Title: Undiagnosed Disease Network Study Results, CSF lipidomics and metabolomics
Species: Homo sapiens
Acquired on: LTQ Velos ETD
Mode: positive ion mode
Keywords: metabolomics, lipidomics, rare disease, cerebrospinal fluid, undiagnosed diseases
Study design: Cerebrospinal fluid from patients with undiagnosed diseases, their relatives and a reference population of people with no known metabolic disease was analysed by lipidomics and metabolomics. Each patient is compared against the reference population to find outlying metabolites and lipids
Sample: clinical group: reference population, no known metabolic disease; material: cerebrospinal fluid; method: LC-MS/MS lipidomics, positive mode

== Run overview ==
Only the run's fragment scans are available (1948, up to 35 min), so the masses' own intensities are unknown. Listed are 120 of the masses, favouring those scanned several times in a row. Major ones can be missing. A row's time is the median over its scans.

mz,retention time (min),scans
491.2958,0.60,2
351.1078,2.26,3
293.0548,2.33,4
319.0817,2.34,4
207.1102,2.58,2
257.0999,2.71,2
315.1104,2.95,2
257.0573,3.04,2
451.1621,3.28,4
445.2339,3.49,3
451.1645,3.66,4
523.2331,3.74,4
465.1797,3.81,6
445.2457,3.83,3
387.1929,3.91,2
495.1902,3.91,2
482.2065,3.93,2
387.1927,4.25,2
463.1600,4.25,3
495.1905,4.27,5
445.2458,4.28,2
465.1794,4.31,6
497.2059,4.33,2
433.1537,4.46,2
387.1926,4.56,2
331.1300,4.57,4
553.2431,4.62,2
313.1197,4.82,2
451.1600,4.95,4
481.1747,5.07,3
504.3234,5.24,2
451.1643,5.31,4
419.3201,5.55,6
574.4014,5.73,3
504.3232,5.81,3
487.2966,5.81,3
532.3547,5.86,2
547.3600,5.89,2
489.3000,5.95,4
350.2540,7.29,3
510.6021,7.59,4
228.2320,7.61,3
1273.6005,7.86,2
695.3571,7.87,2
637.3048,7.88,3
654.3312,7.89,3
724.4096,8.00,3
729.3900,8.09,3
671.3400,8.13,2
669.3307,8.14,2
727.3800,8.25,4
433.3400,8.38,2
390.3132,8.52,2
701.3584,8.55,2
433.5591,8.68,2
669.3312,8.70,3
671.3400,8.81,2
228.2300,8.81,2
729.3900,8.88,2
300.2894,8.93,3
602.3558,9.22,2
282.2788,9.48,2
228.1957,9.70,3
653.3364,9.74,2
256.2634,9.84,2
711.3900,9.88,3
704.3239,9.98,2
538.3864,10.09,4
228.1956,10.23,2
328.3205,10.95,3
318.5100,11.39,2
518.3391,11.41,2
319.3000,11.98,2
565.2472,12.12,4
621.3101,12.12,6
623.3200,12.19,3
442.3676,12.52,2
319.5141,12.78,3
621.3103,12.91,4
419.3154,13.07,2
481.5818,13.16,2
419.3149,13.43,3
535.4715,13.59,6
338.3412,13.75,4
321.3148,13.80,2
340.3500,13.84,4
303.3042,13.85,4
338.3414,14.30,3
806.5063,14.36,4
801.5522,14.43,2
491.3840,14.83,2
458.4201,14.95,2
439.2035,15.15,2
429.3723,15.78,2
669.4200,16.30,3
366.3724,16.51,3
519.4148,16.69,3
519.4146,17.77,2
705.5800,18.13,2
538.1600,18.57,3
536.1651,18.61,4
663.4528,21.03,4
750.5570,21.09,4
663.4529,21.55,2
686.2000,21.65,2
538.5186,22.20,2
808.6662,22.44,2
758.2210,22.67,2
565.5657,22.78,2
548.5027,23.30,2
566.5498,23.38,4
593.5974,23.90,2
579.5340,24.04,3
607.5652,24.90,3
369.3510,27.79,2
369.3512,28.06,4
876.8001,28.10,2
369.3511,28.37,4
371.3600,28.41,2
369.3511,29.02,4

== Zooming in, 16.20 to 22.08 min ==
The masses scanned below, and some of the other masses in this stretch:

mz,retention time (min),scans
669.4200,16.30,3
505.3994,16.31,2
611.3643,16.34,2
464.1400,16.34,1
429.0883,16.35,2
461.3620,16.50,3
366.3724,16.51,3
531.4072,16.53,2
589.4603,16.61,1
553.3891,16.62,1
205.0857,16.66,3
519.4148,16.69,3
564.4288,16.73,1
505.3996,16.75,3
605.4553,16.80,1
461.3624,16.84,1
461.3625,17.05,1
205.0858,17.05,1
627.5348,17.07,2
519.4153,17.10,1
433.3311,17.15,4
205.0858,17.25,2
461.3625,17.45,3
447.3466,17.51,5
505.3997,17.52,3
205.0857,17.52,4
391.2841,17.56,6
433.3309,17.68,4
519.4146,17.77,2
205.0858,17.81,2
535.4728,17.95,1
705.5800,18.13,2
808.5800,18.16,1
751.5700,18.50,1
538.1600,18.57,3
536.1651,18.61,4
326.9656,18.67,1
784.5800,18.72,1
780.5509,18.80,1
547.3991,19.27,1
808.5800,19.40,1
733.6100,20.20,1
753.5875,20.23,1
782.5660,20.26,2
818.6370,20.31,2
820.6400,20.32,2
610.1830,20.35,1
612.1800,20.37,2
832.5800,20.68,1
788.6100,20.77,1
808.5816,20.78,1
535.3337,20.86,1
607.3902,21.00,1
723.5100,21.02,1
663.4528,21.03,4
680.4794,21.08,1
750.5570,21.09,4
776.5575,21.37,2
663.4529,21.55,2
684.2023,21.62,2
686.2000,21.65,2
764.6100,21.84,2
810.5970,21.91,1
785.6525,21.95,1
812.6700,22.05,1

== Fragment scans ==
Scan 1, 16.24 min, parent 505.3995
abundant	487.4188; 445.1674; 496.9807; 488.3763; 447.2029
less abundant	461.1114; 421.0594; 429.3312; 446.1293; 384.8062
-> Best ion formula, uncertain: C30H53N2O4+. This scan alone may not settle the call. Some main peaks are unassigned, so the spectrum may be mixed.

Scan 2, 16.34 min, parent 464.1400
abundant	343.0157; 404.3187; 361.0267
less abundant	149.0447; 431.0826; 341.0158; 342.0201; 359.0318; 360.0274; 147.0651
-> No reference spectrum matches. Formula: undetermined. By mass alone: 149.0447 C5H9O5+, 147.0651 C6H11O4+.

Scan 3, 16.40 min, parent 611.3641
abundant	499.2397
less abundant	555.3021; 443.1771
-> Best ion formula, uncertain: C40H52O3P+.
Structure candidates for C40H51O3P [M+H]+, most likely first:
  CC(C)(C)c1ccc(OP(Oc2ccc(-c3ccccc3)cc2)Oc2ccc(C(C)(C)C)cc2C(C)(C)C)c(C(C)(C)C)c1 (in silico) (0.10)
  other (0.90)
Peak assignments:
  555.3021: C36H44O3P+
  499.2397: C32H36O3P+
  443.1771: C28H28O3P+

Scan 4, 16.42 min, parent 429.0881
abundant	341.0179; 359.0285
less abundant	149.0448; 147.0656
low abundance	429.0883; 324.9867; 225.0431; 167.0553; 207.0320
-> Likely siloxane background ion.

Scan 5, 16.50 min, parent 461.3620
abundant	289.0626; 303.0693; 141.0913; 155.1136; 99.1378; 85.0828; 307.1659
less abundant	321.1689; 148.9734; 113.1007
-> Ion formula C29H49O4+; adduct and structure open. This scan alone may not settle the call. Some main peaks are unassigned, so the spectrum may be mixed.

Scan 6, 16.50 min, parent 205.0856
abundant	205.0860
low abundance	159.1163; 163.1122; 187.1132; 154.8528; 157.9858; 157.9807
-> Ion formula C12H13O3+; adduct and structure open. This scan alone may not settle the call.

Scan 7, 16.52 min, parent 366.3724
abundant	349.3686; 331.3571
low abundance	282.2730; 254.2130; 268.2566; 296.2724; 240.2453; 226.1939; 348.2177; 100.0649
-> Best ion formula, uncertain: C24H48NO+.

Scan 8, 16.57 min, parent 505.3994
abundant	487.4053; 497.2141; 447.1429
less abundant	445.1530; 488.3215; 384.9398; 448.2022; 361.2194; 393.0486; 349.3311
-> Best ion formula, uncertain: C30H53N2O4+. This scan alone may not settle the call. Some main peaks are unassigned, so the spectrum may be mixed.

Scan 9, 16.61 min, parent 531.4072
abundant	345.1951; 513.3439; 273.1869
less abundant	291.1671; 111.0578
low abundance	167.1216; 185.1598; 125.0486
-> Best ion formula, uncertain: C30H59O5S+. This scan alone may not settle the call. Some main peaks are unassigned, so the spectrum may be mixed.

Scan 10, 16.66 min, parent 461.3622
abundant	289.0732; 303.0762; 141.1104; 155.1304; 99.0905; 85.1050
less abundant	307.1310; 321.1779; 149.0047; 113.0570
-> Ion formula C29H49O4+; adduct and structure open. This scan alone may not settle the call. Some main peaks are unassigned, so the spectrum may be mixed.

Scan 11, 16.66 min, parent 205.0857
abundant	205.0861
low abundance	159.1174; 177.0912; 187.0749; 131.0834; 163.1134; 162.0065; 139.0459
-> Best ion formula, uncertain: C12H13O3+. This scan alone may not settle the call.

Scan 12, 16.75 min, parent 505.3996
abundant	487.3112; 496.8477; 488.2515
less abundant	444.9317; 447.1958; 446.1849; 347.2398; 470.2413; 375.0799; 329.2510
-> Best ion formula, uncertain: C30H53N2O4+. This scan alone may not settle the call. Some main peaks are unassigned, so the spectrum may be mixed.

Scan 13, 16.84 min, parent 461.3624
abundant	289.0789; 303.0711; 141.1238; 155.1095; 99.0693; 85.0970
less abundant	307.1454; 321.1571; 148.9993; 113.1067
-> Best ion formula, uncertain: C29H49O4+. This scan alone may not settle the call. Some main peaks are unassigned, so the spectrum may be mixed.

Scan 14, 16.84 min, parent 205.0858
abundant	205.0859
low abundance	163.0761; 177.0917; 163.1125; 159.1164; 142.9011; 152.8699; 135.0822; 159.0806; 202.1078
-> Ion formula C12H13O3+; adduct and structure open.

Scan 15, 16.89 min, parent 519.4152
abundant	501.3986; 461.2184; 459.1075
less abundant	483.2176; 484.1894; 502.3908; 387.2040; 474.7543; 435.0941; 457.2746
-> Best ion formula, uncertain: C31H55N2O4+. Some main peaks are unassigned, so the spectrum may be mixed.

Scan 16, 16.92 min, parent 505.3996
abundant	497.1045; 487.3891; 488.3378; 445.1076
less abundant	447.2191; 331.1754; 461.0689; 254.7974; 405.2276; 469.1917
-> Best ion formula, uncertain: C30H53N2O4+. This scan alone may not settle the call. Some main peaks are unassigned, so the spectrum may be mixed.

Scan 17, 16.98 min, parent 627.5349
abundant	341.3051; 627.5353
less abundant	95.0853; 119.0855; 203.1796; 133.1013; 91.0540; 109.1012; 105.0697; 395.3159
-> Best ion formula, uncertain: C41H71O4+.
Peak assignments:
  627.5353: C41H71O4+ precursor
  395.3159: C24H43O4+
  341.3051: C21H41O3+
  203.1796: C15H23+
  133.1013: C10H13+
  119.0855: C9H11+
  109.1012: C8H13+
  105.0697: C8H9+
  95.0853: C7H11+
  91.0540: C7H7+

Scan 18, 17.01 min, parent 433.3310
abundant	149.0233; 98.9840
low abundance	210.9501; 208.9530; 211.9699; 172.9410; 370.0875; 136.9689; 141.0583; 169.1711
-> Best ion formula, uncertain: C27H45O4+.
Structure candidates for C27H44O4 [M+H]+, most likely first:
  2-O-decyl 1-O-nonyl benzene-1,2-dicarboxylate, CCCCCCCCCCOC(=O)c1ccccc1C(=O)OCCCCCCCCC (0.16)
  other (0.84)
Peak assignments:
  149.0233: C8H5O3+

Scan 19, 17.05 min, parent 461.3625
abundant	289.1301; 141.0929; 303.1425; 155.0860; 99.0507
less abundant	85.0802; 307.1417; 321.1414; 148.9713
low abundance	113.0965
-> Best ion formula, uncertain: C29H49O4+. This scan alone may not settle the call. Some main peaks are unassigned, so the spectrum may be mixed.

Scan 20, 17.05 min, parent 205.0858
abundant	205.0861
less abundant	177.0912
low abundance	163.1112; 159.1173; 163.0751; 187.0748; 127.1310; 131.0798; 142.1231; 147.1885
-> Best ion formula, uncertain: C12H13O3+.

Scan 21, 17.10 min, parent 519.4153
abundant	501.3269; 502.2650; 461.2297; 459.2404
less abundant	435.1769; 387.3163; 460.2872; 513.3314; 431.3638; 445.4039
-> Best ion formula, uncertain: C31H55N2O4+. This scan alone may not settle the call. Some main peaks are unassigned, so the spectrum may be mixed.

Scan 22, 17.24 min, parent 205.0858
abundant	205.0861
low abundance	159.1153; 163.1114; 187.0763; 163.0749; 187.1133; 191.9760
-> Best ion formula, uncertain: C12H13O3+. This scan alone may not settle the call.

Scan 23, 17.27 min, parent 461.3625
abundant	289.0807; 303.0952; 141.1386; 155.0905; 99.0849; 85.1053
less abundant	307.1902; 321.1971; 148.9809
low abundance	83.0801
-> Ion formula C29H49O4+; adduct and structure open. This scan alone may not settle the call. Some main peaks are unassigned, so the spectrum may be mixed.

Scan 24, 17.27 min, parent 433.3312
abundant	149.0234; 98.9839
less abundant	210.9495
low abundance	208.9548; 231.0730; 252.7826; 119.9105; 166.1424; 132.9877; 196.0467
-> Best ion formula, uncertain: C27H45O4+.
Structure candidates for C27H44O4 [M+H]+, most likely first:
  2-O-decyl 1-O-nonyl benzene-1,2-dicarboxylate, CCCCCCCCCCOC(=O)c1ccccc1C(=O)OCCCCCCCCC (0.16)
  other (0.84)
Peak assignments:
  149.0234: C8H5O3+

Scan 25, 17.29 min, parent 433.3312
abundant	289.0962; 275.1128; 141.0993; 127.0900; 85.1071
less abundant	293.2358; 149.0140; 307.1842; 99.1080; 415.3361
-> Best ion formula, uncertain: C27H45O4+. This scan alone may not settle the call. Some main peaks are unassigned, so the spectrum may be mixed.

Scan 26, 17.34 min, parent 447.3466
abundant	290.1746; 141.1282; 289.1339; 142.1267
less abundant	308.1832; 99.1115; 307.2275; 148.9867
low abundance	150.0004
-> Best ion formula, uncertain: C28H47O4+. Some main peaks are unassigned, so the spectrum may be mixed.

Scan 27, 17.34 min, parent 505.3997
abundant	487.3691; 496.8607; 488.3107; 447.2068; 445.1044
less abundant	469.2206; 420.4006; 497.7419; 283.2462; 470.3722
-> Best ion formula, uncertain: C30H53N2O4+. This scan alone may not settle the call. Some main peaks are unassigned, so the spectrum may be mixed.

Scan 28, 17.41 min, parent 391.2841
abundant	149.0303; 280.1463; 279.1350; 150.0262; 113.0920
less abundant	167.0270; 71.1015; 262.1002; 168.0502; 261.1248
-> Best ion formula, uncertain: C24H39O4+. This scan alone may not settle the call. Some main peaks are unassigned, so the spectrum may be mixed.

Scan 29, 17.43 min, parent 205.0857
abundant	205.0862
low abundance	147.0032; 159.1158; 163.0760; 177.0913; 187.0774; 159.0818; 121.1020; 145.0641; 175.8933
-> Best ion formula, uncertain: C12H13O3+.

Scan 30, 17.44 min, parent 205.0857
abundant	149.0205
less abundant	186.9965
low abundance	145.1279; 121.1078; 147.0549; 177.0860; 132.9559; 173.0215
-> Ion formula C12H13O3+; adduct and structure open. This scan alone may not settle the call. Some main peaks are unassigned, so the spectrum may be mixed.

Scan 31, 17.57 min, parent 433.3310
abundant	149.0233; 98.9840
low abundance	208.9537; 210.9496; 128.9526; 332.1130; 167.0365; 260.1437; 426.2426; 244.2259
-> Best ion formula, uncertain: C27H45O4+.
Structure candidates for C27H44O4 [M+H]+, most likely first:
  2-O-decyl 1-O-nonyl benzene-1,2-dicarboxylate, CCCCCCCCCCOC(=O)c1ccccc1C(=O)OCCCCCCCCC (0.16)
  other (0.84)
Peak assignments:
  149.0233: C8H5O3+

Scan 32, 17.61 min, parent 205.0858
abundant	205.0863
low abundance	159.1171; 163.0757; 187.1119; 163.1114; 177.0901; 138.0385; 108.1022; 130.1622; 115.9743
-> Best ion formula, uncertain: C12H13O3+.

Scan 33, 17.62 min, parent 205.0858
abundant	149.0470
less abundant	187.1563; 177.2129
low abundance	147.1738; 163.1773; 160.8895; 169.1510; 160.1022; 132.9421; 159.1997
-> Best ion formula, uncertain: C12H13O3+. This scan alone may not settle the call. Some main peaks are unassigned, so the spectrum may be mixed.

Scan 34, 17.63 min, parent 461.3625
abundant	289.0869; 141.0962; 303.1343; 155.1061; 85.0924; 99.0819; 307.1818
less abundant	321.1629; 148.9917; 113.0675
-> Ion formula C29H49O4+; adduct and structure open. This scan alone may not settle the call. Some main peaks are unassigned, so the spectrum may be mixed.

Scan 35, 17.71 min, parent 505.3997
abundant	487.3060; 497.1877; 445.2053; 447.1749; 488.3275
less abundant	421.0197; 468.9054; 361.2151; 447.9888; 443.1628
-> Best ion formula, uncertain: C30H53N2O4+. This scan alone may not settle the call. Some main peaks are unassigned, so the spectrum may be mixed.

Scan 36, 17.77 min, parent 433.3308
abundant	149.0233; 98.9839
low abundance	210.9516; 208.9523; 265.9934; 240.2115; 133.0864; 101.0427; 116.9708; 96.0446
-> Best ion formula, uncertain: C27H45O4+.
Structure candidates for C27H44O4 [M+H]+, most likely first:
  2-O-decyl 1-O-nonyl benzene-1,2-dicarboxylate, CCCCCCCCCCOC(=O)c1ccccc1C(=O)OCCCCCCCCC (0.16)
  other (0.84)
Peak assignments:
  149.0233: C8H5O3+

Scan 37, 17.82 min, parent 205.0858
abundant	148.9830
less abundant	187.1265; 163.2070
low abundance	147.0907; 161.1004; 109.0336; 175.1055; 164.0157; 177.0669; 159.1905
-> Best ion formula, uncertain: C12H13O3+. This scan alone may not settle the call. Some main peaks are unassigned, so the spectrum may be mixed.

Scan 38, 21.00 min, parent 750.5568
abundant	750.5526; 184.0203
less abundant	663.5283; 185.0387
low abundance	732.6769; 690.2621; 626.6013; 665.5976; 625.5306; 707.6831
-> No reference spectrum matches. Tentative formulas, best first: C40H82NO7P2+, score 0.16.

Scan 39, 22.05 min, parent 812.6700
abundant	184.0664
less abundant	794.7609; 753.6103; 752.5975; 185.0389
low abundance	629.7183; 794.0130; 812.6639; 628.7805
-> Best ion formula, uncertain: C47H92N2O6P+. What was isolated is the M+1 isotope of that ion.

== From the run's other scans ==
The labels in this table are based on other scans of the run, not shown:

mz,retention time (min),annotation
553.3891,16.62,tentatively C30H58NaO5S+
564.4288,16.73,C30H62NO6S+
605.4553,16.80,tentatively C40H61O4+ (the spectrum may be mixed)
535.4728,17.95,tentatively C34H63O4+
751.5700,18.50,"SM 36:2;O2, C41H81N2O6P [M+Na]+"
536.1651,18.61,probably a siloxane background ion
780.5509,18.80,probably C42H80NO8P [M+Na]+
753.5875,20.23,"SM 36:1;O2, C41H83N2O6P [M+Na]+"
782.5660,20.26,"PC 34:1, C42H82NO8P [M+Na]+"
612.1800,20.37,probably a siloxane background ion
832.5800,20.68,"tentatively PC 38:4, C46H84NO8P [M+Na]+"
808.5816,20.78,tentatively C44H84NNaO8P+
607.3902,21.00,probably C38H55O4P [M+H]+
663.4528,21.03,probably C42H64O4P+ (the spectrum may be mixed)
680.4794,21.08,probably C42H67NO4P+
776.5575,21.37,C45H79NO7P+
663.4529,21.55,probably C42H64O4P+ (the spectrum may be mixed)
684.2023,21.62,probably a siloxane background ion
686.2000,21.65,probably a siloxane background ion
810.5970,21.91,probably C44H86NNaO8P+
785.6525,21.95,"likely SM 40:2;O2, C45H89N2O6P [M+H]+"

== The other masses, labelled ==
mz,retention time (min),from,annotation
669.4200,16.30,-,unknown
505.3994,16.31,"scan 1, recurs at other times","tentatively C30H53N2O4+ (the spectrum may be mixed) (perhaps background, or a peak's tail)"
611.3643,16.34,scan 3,tentatively C40H52O3P+
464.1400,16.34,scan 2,unknown
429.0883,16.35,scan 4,probably a siloxane background ion
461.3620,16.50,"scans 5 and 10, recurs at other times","probably C29H49O4+ (the spectrum may be mixed) (perhaps background, or a peak's tail)"
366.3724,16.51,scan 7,tentatively C24H48NO+
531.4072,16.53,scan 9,tentatively C30H59O5S+ (the spectrum may be mixed)
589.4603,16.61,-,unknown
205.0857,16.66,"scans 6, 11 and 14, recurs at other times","probably C12H13O3+ (perhaps background, or a peak's tail)"
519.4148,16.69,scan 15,tentatively C31H55N2O4+ (the spectrum may be mixed)
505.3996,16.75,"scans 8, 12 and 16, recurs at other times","tentatively C30H53N2O4+ (the spectrum may be mixed) (perhaps background, or a peak's tail)"
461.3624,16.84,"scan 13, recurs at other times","tentatively C29H49O4+ (the spectrum may be mixed) (perhaps background, or a peak's tail)"
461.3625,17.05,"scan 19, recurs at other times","tentatively C29H49O4+ (the spectrum may be mixed) (perhaps background, or a peak's tail)"
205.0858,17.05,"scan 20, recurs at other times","tentatively C12H13O3+ (perhaps background, or a peak's tail)"
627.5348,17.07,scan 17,tentatively C41H71O4+
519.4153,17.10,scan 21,tentatively C31H55N2O4+ (the spectrum may be mixed)
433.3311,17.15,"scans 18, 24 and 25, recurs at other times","tentatively C27H45O4+ (perhaps background, or a peak's tail)"
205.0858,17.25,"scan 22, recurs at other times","tentatively C12H13O3+ (perhaps background, or a peak's tail)"
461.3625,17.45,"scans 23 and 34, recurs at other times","probably C29H49O4+ (the spectrum may be mixed) (perhaps background, or a peak's tail)"
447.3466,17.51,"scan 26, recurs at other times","tentatively C28H47O4+ (the spectrum may be mixed) (perhaps background, or a peak's tail)"
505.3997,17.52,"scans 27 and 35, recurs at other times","tentatively C30H53N2O4+ (the spectrum may be mixed) (perhaps background, or a peak's tail)"
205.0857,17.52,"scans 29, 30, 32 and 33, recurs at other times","tentatively C12H13O3+ (perhaps background, or a peak's tail)"
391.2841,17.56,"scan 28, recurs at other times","tentatively C24H39O4+ (the spectrum may be mixed) (perhaps background, or a peak's tail)"
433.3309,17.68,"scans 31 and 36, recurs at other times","tentatively C27H45O4+ (perhaps background, or a peak's tail)"
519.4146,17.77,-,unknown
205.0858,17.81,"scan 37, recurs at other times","tentatively C12H13O3+ (the spectrum may be mixed) (perhaps background, or a peak's tail)"
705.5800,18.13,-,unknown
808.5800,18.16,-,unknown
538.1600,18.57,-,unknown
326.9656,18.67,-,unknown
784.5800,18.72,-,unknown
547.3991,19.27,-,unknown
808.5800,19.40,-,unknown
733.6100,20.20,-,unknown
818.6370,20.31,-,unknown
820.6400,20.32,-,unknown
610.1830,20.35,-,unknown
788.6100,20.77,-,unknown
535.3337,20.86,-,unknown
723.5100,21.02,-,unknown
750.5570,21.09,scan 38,unknown
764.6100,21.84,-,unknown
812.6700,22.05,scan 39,perhaps an isotope peak of C47H92N2O6P+